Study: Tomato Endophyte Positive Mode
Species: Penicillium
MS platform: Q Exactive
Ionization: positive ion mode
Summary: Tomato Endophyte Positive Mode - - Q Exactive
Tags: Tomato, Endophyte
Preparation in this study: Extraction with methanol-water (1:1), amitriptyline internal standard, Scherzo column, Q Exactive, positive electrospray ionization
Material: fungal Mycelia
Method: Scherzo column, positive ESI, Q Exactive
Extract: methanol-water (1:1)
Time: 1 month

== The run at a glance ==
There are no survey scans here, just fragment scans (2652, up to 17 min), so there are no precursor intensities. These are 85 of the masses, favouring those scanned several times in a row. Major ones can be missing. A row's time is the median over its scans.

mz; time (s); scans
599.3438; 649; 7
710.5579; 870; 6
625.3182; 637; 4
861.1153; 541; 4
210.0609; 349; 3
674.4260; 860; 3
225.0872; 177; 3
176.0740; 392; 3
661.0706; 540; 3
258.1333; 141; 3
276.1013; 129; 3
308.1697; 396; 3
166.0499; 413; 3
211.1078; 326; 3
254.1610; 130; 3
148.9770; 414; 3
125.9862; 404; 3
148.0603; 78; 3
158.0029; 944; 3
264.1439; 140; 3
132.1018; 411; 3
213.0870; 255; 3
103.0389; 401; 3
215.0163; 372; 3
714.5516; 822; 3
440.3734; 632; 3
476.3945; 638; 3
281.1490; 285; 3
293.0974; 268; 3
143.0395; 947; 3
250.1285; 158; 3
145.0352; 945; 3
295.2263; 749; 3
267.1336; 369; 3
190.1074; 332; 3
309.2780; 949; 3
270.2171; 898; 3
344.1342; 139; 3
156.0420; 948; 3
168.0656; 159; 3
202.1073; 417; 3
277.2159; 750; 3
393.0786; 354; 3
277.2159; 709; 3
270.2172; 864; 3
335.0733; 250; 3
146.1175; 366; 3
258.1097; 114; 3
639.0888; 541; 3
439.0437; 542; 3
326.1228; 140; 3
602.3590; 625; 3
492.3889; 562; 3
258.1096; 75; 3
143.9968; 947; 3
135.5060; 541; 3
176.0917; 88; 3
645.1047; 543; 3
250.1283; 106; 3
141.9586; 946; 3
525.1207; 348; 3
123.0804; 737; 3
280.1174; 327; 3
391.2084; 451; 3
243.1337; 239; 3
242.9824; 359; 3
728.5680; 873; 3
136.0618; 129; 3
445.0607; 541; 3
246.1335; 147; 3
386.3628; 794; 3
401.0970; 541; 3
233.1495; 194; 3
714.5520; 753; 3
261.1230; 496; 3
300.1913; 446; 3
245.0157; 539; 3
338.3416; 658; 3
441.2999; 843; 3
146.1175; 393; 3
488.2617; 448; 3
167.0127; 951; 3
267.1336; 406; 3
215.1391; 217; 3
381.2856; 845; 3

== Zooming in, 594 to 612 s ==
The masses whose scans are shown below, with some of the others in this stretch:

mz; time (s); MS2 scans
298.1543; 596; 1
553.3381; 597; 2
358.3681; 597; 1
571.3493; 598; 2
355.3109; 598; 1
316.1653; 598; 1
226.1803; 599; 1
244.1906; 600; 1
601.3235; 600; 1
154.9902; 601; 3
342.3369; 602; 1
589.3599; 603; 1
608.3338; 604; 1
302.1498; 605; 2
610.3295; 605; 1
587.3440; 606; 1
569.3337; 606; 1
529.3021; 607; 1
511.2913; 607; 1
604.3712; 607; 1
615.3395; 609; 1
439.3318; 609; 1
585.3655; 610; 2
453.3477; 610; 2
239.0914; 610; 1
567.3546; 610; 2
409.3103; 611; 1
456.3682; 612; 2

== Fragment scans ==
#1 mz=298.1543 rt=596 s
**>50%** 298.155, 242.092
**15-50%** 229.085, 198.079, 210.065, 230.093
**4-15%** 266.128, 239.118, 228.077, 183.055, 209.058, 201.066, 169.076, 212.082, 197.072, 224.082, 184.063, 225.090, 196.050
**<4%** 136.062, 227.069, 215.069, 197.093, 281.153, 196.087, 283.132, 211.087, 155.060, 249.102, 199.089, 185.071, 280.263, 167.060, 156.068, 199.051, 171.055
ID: Reads as metal adduct ion. Confidence 0.56.

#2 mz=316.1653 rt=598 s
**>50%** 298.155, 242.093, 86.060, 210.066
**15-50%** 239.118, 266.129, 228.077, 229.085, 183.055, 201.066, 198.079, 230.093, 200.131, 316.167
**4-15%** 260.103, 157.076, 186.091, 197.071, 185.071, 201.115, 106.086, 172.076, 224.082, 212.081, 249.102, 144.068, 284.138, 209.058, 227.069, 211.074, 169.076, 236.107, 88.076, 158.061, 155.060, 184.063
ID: Reads as calcium adduct ion (CaC11H29N2O4Na+). Confidence 0.62.

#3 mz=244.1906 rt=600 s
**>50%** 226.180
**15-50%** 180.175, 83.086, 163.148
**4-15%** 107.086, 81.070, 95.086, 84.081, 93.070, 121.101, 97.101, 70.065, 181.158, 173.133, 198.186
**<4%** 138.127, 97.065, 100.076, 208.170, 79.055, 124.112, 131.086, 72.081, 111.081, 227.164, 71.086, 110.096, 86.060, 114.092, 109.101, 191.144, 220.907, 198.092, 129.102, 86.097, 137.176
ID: Likely formula C13H25NO3 ([M+H]+, ion C13H26NO3+). Confidence 0.97. Likely class: Fatty Acyls.
Fragment ions: 70.065: C4H8N+ | 81.070: C6H9+ | 83.086: C6H11+ | 84.081: C5H10N+ | 93.070: C7H9+ | 95.086: C7H11+ | 97.101: C7H13+ | 107.086: C8H11+ | 121.101: C9H13+ | 163.148: C12H19+ | 173.133: C13H17+ | 180.175: C12H22N+ (loss of CH2O2 + H2O) | 181.158: C12H21O+ (loss of CH5NO2) | 198.186: C12H24NO+ (loss of CH2O2) | 226.180: C13H24NO2+ (loss of H2O)
Ranked candidates for C13H25NO3 [M+H]+: 0.21 13-amino-13-oxotridecanoic acid, NC(=O)CCCCCCCCCCCC(=O)O (in silico) | 0.79 none of these

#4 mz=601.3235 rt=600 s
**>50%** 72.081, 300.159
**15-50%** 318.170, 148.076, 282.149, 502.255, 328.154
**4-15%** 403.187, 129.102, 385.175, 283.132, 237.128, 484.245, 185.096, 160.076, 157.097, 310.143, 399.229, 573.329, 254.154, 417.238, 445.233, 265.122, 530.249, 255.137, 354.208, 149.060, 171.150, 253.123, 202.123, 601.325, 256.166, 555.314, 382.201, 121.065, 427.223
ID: Small ions: 171.150 C9H19N2O+, 157.097 C7H13N2O2+, 129.102 C6H13N2O+, 72.081 C4H10N+. Tentative formulas, best first: C31H45N4O8+ 0.14.

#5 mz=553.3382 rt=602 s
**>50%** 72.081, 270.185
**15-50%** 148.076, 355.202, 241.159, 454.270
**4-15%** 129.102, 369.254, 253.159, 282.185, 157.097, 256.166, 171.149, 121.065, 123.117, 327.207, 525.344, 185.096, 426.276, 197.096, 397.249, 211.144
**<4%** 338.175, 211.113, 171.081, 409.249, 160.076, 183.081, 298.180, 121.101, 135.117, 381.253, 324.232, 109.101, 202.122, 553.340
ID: Small ions: 171.149 C9H19N2O+, 157.097 C7H13N2O2+, 129.102 C6H13N2O+, 123.117 C9H15+, 121.065 C8H9O+, 72.081 C4H10N+. Tentative formulas, best first: C31H45N4O5+ 0.16.

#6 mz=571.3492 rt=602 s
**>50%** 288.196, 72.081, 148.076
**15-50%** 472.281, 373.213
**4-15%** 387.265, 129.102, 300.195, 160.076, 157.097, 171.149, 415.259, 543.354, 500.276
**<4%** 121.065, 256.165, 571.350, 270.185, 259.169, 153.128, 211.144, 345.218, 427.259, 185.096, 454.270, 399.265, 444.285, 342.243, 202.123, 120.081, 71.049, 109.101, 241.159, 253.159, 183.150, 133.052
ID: Small ions: 171.149 C9H19N2O+, 157.097 C7H13N2O2+, 129.102 C6H13N2O+, 72.081 C4H10N+. Tentative formulas, best first: C31H47N4O6+ 0.35.

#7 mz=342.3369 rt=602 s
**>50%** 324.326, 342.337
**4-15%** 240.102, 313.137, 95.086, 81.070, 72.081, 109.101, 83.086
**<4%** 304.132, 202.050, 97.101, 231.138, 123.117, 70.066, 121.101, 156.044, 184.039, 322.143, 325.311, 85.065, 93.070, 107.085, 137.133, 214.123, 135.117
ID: Likely formula C21H43NO2 ([M+H]+, ion C21H44NO2+). Confidence 0.92.
Fragment ions: 72.081: C4H10N+ | 81.070: C6H9+ | 83.086: C6H11+ | 95.086: C7H11+ | 109.101: C8H13+ | 324.326: C21H42NO+ (loss of H2O) | 342.337: C21H44NO2+ (precursor)

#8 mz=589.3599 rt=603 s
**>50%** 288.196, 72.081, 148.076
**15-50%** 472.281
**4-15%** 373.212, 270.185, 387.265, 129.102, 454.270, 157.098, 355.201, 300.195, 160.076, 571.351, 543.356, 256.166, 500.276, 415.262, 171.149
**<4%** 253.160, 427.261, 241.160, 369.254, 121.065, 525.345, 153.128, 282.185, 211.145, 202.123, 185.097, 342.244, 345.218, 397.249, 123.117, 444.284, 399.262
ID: Tentative formulas, best first: C31H49N4O7+ 0.77. Top candidate: [M+H]+ of C31H48N4O7. Assuming C31H49N4O7+: fragments: 571.351 C31H47N4O6+, 543.356 C30H47N4O5+, 500.276 C27H38N3O6+, 472.281 C26H38N3O5+, 454.270 C26H36N3O4+, 415.262 C29H35O2+, 387.265 C23H35N2O3+, 373.212 C21H29N2O4+, 355.201 C21H27N2O3+, 300.195 C19H26NO2+, 288.196 C18H26NO2+, 270.185 C18H24NO+, 256.166 C12H22N3O3+, 171.149 C9H19N2O+, 160.076 C10H10NO+, 157.098 C7H13N2O2+, 148.076 C9H10NO+, 129.102 C6H13N2O+, 72.081 C4H10N+.

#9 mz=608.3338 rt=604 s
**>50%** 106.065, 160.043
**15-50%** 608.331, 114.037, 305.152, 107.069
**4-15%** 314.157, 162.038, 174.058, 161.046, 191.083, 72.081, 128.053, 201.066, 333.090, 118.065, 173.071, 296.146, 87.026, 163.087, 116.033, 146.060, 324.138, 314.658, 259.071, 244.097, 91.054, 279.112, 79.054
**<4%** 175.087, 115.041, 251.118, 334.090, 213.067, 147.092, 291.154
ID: Small ions: 118.065 C8H8N+, 106.065 C7H8N+, 72.081 C4H10N+.

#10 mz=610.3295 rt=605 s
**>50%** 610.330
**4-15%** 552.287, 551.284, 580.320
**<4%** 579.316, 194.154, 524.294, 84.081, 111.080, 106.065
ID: Precursor loses CH2O to 580.320. Small ions: 84.081 C5H10N+.

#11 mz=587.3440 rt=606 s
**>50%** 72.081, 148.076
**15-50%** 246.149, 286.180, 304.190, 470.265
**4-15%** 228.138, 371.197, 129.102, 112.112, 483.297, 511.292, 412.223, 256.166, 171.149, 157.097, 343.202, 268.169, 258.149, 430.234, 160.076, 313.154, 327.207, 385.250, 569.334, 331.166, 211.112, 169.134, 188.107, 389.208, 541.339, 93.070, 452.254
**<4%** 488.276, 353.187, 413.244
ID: Likely formula C31H46N4O7 ([M+H]+, ion C31H47N4O7+). Confidence 0.78.
Fragment ions: 72.081: C4H10N+ | 93.070: C7H9+ | 112.112: C7H14N+ | 129.102: C6H13N2O+ | 148.076: C9H10NO+ | 157.097: C7H13N2O2+ | 160.076: C10H10NO+ | 169.134: C9H17N2O+ | 171.149: C9H19N2O+ | 188.107: C12H14NO+ | 211.112: C15H15O+ | 228.138: C15H18NO+ | 246.149: C15H20NO2+ | 256.166: C12H22N3O3+ | 258.149: C16H20NO2+ | 268.169: C18H22NO+ | 286.180: C18H24NO2+ | 304.190: C18H26NO3+ | 313.154: C18H21N2O3+ | 327.207: C20H27N2O2+ | 331.166: C18H23N2O4+ | 343.202: C20H27N2O3+ | 371.197: C21H27N2O4+ | 385.250: C23H33N2O3+ | 389.208: C21H29N2O5+ | 412.223: C23H30N3O4+ | 430.234: C23H32N3O5+ | 452.254: C26H34N3O4+ | 470.265: C26H36N3O5+ | 483.297: C27H39N4O4+ | 511.292: C28H39N4O5+ (loss of C3H8O2) | 541.339: C30H45N4O5+ (loss of CH2O2) | 569.334: C31H45N4O6+ (loss of H2O)

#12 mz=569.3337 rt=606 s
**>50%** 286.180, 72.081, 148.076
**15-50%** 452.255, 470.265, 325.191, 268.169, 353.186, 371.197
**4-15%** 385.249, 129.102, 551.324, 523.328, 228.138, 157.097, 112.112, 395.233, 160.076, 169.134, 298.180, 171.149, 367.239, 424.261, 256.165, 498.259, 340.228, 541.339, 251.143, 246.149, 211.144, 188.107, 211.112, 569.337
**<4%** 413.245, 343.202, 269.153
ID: Comes out with scan 11, and together they fit one molecule, C31H46N4O7, as [M+H]+ there and [M+H-H2O]+ here. The ion is then C31H45N4O6+.
Fragment ions: 72.081: C4H10N+ | 112.112: C7H14N+ | 129.102: C6H13N2O+ | 148.076: C9H10NO+ | 157.097: C7H13N2O2+ | 160.076: C10H10NO+ | 169.134: C9H17N2O+ | 171.149: C9H19N2O+ | 188.107: C12H14NO+ | 211.112: C15H15O+ | 211.144: C11H19N2O2+ | 228.138: C15H18NO+ | 246.149: C15H20NO2+ | 251.143: C18H19O+ | 256.165: C12H22N3O3+ | 268.169: C18H22NO+ | 286.180: C18H24NO2+ | 298.180: C19H24NO2+ | 325.191: C20H25N2O2+ | 340.228: C22H30NO2+ | 353.186: C21H25N2O3+ | 367.239: C23H31N2O2+ | 371.197: C21H27N2O4+ | 385.249: C23H33N2O3+ | 395.233: C24H31N2O3+ | 452.255: C26H34N3O4+ | 470.265: C26H36N3O5+ (loss of C5H9NO) | 498.259: C27H36N3O6+ (loss of C4H9N) | 523.328: C30H43N4O4+ (loss of CH2O2) | 541.339: C30H45N4O5+ (loss of CO) | 551.324: C31H43N4O5+ (loss of H2O) | 569.337: C31H45N4O6+ (precursor)

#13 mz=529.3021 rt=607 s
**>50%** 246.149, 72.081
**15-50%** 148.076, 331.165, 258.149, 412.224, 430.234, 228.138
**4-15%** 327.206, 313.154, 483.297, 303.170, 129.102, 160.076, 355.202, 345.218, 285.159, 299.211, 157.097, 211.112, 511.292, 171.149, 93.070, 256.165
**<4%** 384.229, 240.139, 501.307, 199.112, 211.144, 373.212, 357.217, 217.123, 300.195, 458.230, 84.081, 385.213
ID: Likely formula C28H40N4O6 ([M+H]+, ion C28H41N4O6+). Confidence 0.89.
Fragment ions: 72.081: C4H10N+ | 93.070: C7H9+ | 129.102: C6H13N2O+ | 148.076: C9H10NO+ | 157.097: C7H13N2O2+ | 160.076: C10H10NO+ | 171.149: C9H19N2O+ | 211.112: C15H15O+ | 228.138: C15H18NO+ | 246.149: C15H20NO2+ | 256.165: C12H22N3O3+ | 258.149: C16H20NO2+ | 285.159: C17H21N2O2+ | 299.211: C19H27N2O+ | 303.170: C17H23N2O3+ | 313.154: C18H21N2O3+ | 327.206: C20H27N2O2+ | 331.165: C18H23N2O4+ | 345.218: C20H29N2O3+ | 355.202: C21H27N2O3+ | 412.224: C23H30N3O4+ | 430.234: C23H32N3O5+ (loss of C5H9NO) | 483.297: C27H39N4O4+ (loss of CH2O2) | 511.292: C28H39N4O5+ (loss of H2O)

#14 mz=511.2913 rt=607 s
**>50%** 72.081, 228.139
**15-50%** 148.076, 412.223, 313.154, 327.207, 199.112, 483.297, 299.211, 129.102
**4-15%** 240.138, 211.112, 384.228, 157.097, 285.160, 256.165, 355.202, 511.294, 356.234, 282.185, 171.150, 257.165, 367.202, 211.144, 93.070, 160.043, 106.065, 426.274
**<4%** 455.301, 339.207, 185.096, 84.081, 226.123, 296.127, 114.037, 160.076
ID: Appears at about the same time as scan 13, and together they fit one molecule, C28H40N4O6, as [M+H]+ there and [M+H-H2O]+ here. The ion is then C28H39N4O5+.
Fragment ions: 72.081: C4H10N+ | 93.070: C7H9+ | 106.065: C7H8N+ | 129.102: C6H13N2O+ | 148.076: C9H10NO+ | 157.097: C7H13N2O2+ | 171.150: C9H19N2O+ | 199.112: C14H15O+ | 211.112: C15H15O+ | 211.144: C11H19N2O2+ | 228.139: C15H18NO+ | 240.138: C16H18NO+ | 256.165: C12H22N3O3+ | 257.165: C16H21N2O+ | 282.185: C19H24NO+ | 285.160: C17H21N2O2+ | 299.211: C19H27N2O+ | 313.154: C18H21N2O3+ | 327.207: C20H27N2O2+ | 355.202: C21H27N2O3+ | 356.234: C21H30N3O2+ | 367.202: C22H27N2O3+ | 384.228: C22H30N3O3+ | 412.223: C23H30N3O4+ (loss of C5H9NO) | 426.274: C25H36N3O3+ (loss of C3H3NO2) | 483.297: C27H39N4O4+ (loss of CO) | 511.294: C28H39N4O5+ (precursor)

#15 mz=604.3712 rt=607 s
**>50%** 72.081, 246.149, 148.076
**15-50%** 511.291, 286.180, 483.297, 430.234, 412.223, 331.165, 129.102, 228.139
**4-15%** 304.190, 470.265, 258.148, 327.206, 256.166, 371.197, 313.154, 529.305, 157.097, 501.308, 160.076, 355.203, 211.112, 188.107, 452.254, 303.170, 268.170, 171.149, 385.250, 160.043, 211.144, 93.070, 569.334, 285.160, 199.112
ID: Comes out with scan 11, and the two masses fit one molecule, C31H46N4O7, as [M+H]+ there and [M+NH4]+ here. The ion is then C31H50N5O7+.
Fragment ions: 72.081: C4H10N+ | 93.070: C7H9+ | 129.102: C6H13N2O+ | 148.076: C9H10NO+ | 157.097: C7H13N2O2+ | 160.076: C10H10NO+ | 171.149: C9H19N2O+ | 188.107: C12H14NO+ | 199.112: C14H15O+ | 211.112: C15H15O+ | 211.144: C11H19N2O2+ | 228.139: C15H18NO+ | 246.149: C15H20NO2+ | 256.166: C12H22N3O3+ | 258.148: C16H20NO2+ | 268.170: C18H22NO+ | 285.160: C17H21N2O2+ | 286.180: C18H24NO2+ | 303.170: C17H23N2O3+ | 304.190: C18H26NO3+ | 313.154: C18H21N2O3+ | 331.165: C18H23N2O4+ | 371.197: C21H27N2O4+ | 385.250: C23H33N2O3+ | 412.223: C23H30N3O4+ | 430.234: C23H32N3O5+ | 470.265: C26H36N3O5+ | 483.297: C27H39N4O4+ | 501.308: C27H41N4O5+ | 511.291: C28H39N4O5+ | 569.334: C31H45N4O6+ (loss of H2O + NH3)

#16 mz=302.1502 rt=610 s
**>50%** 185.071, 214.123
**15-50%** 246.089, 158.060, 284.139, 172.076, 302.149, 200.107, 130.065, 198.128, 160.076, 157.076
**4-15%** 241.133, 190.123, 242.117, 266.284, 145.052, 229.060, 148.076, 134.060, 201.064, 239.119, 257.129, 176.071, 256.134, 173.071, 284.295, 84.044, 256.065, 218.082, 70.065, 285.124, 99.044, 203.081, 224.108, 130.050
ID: Likely formula C16H19N3O3 ([M+H]+, ion C16H20N3O3+). Confidence 0.94.
Fragment ions: 70.065: C4H8N+ | 84.044: C4H6NO+ | 99.044: C5H7O2+ | 130.050: C5H8NO3+ | 130.065: C9H8N+ | 134.060: C8H8NO+ | 145.052: C9H7NO+• | 148.076: C9H10NO+ | 157.076: C10H9N2+ | 158.060: C10H8NO+ | 160.076: C10H10NO+ | 172.076: C11H10NO+ | 173.071: C10H9N2O+ | 176.071: C10H10NO2+ | 185.071: C11H9N2O+ | 190.123: C12H16NO+ | 198.128: C14H16N+ | 200.107: C13H14NO+ | 203.081: C11H11N2O2+ (loss of C5H9NO) | 214.123: C14H16NO+ (loss of C2H4N2O2) | 218.082: C12H12NO3+ (loss of C4H8N2) | 224.108: C15H14NO+ (loss of CH6N2O2) | 229.060: C12H9N2O3+ (loss of C4H11N) | 239.119: C15H15N2O+ (loss of CH5NO2) | 241.133: C15H17N2O+ (loss of CH3NO2) | 242.117: C15H16NO2+ (loss of CH4N2O) | 257.129: C15H17N2O2+ (loss of CH3NO) | 284.139: C16H18N3O2+ (loss of H2O) | 285.124: C16H17N2O3+ (loss of NH3) | 302.149: C16H20N3O3+ (precursor)

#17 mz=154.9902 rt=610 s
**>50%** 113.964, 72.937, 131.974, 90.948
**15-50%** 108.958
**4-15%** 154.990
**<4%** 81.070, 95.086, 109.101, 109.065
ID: Reads as inorganic or metal-containing ion. Confidence 0.80.

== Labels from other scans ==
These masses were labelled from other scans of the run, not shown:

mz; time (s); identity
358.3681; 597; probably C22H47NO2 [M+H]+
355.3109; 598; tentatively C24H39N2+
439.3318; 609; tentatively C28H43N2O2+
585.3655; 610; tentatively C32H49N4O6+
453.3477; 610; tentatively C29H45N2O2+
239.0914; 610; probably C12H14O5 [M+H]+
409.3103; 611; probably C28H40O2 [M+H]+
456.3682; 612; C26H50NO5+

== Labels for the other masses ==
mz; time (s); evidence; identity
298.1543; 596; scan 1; probably a metal adduct ion
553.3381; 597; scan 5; unassigned
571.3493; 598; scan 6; unassigned
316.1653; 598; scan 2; probably a calcium adduct ion
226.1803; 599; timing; probably [M+H-H2O]+ of the molecule that gives 244.1906 (C13H25NO3)
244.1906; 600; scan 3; probably C13H25NO3 [M+H]+
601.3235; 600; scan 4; unassigned
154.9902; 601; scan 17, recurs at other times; probably an inorganic or metal-containing ion (perhaps background, or a peak's tail)
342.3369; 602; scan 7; probably C21H43NO2 [M+H]+
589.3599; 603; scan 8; unassigned
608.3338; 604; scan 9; unassigned
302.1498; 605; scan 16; probably C16H19N3O3 [M+H]+
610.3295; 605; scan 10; unassigned
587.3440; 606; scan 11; probably C31H46N4O7 [M+H]+
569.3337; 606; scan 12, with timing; probably [M+H-H2O]+ of the molecule that gives 587.3440 (C31H46N4O7)
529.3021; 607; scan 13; probably C28H40N4O6 [M+H]+
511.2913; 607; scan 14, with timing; probably [M+H-H2O]+ of the molecule that gives 529.3021 (C28H40N4O6)
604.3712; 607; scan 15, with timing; probably [M+NH4]+ of the molecule that gives 587.3440 (C31H46N4O7)
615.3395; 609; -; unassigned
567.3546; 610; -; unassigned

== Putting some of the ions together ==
- At 600 s, 2 masses probably come from one molecule, C13H25NO3: 244.1906 [M+H]+ and 226.1803 [M+H-H2O]+.
- At 606 s, 3 masses probably come from one molecule, C31H46N4O7: 587.3440 [M+H]+, 604.3712 [M+NH4]+ and 569.3337 [M+H-H2O]+.
- At 607 s, 2 masses probably come from one molecule, C28H40N4O6: 529.3021 [M+H]+ and 511.2913 [M+H-H2O]+.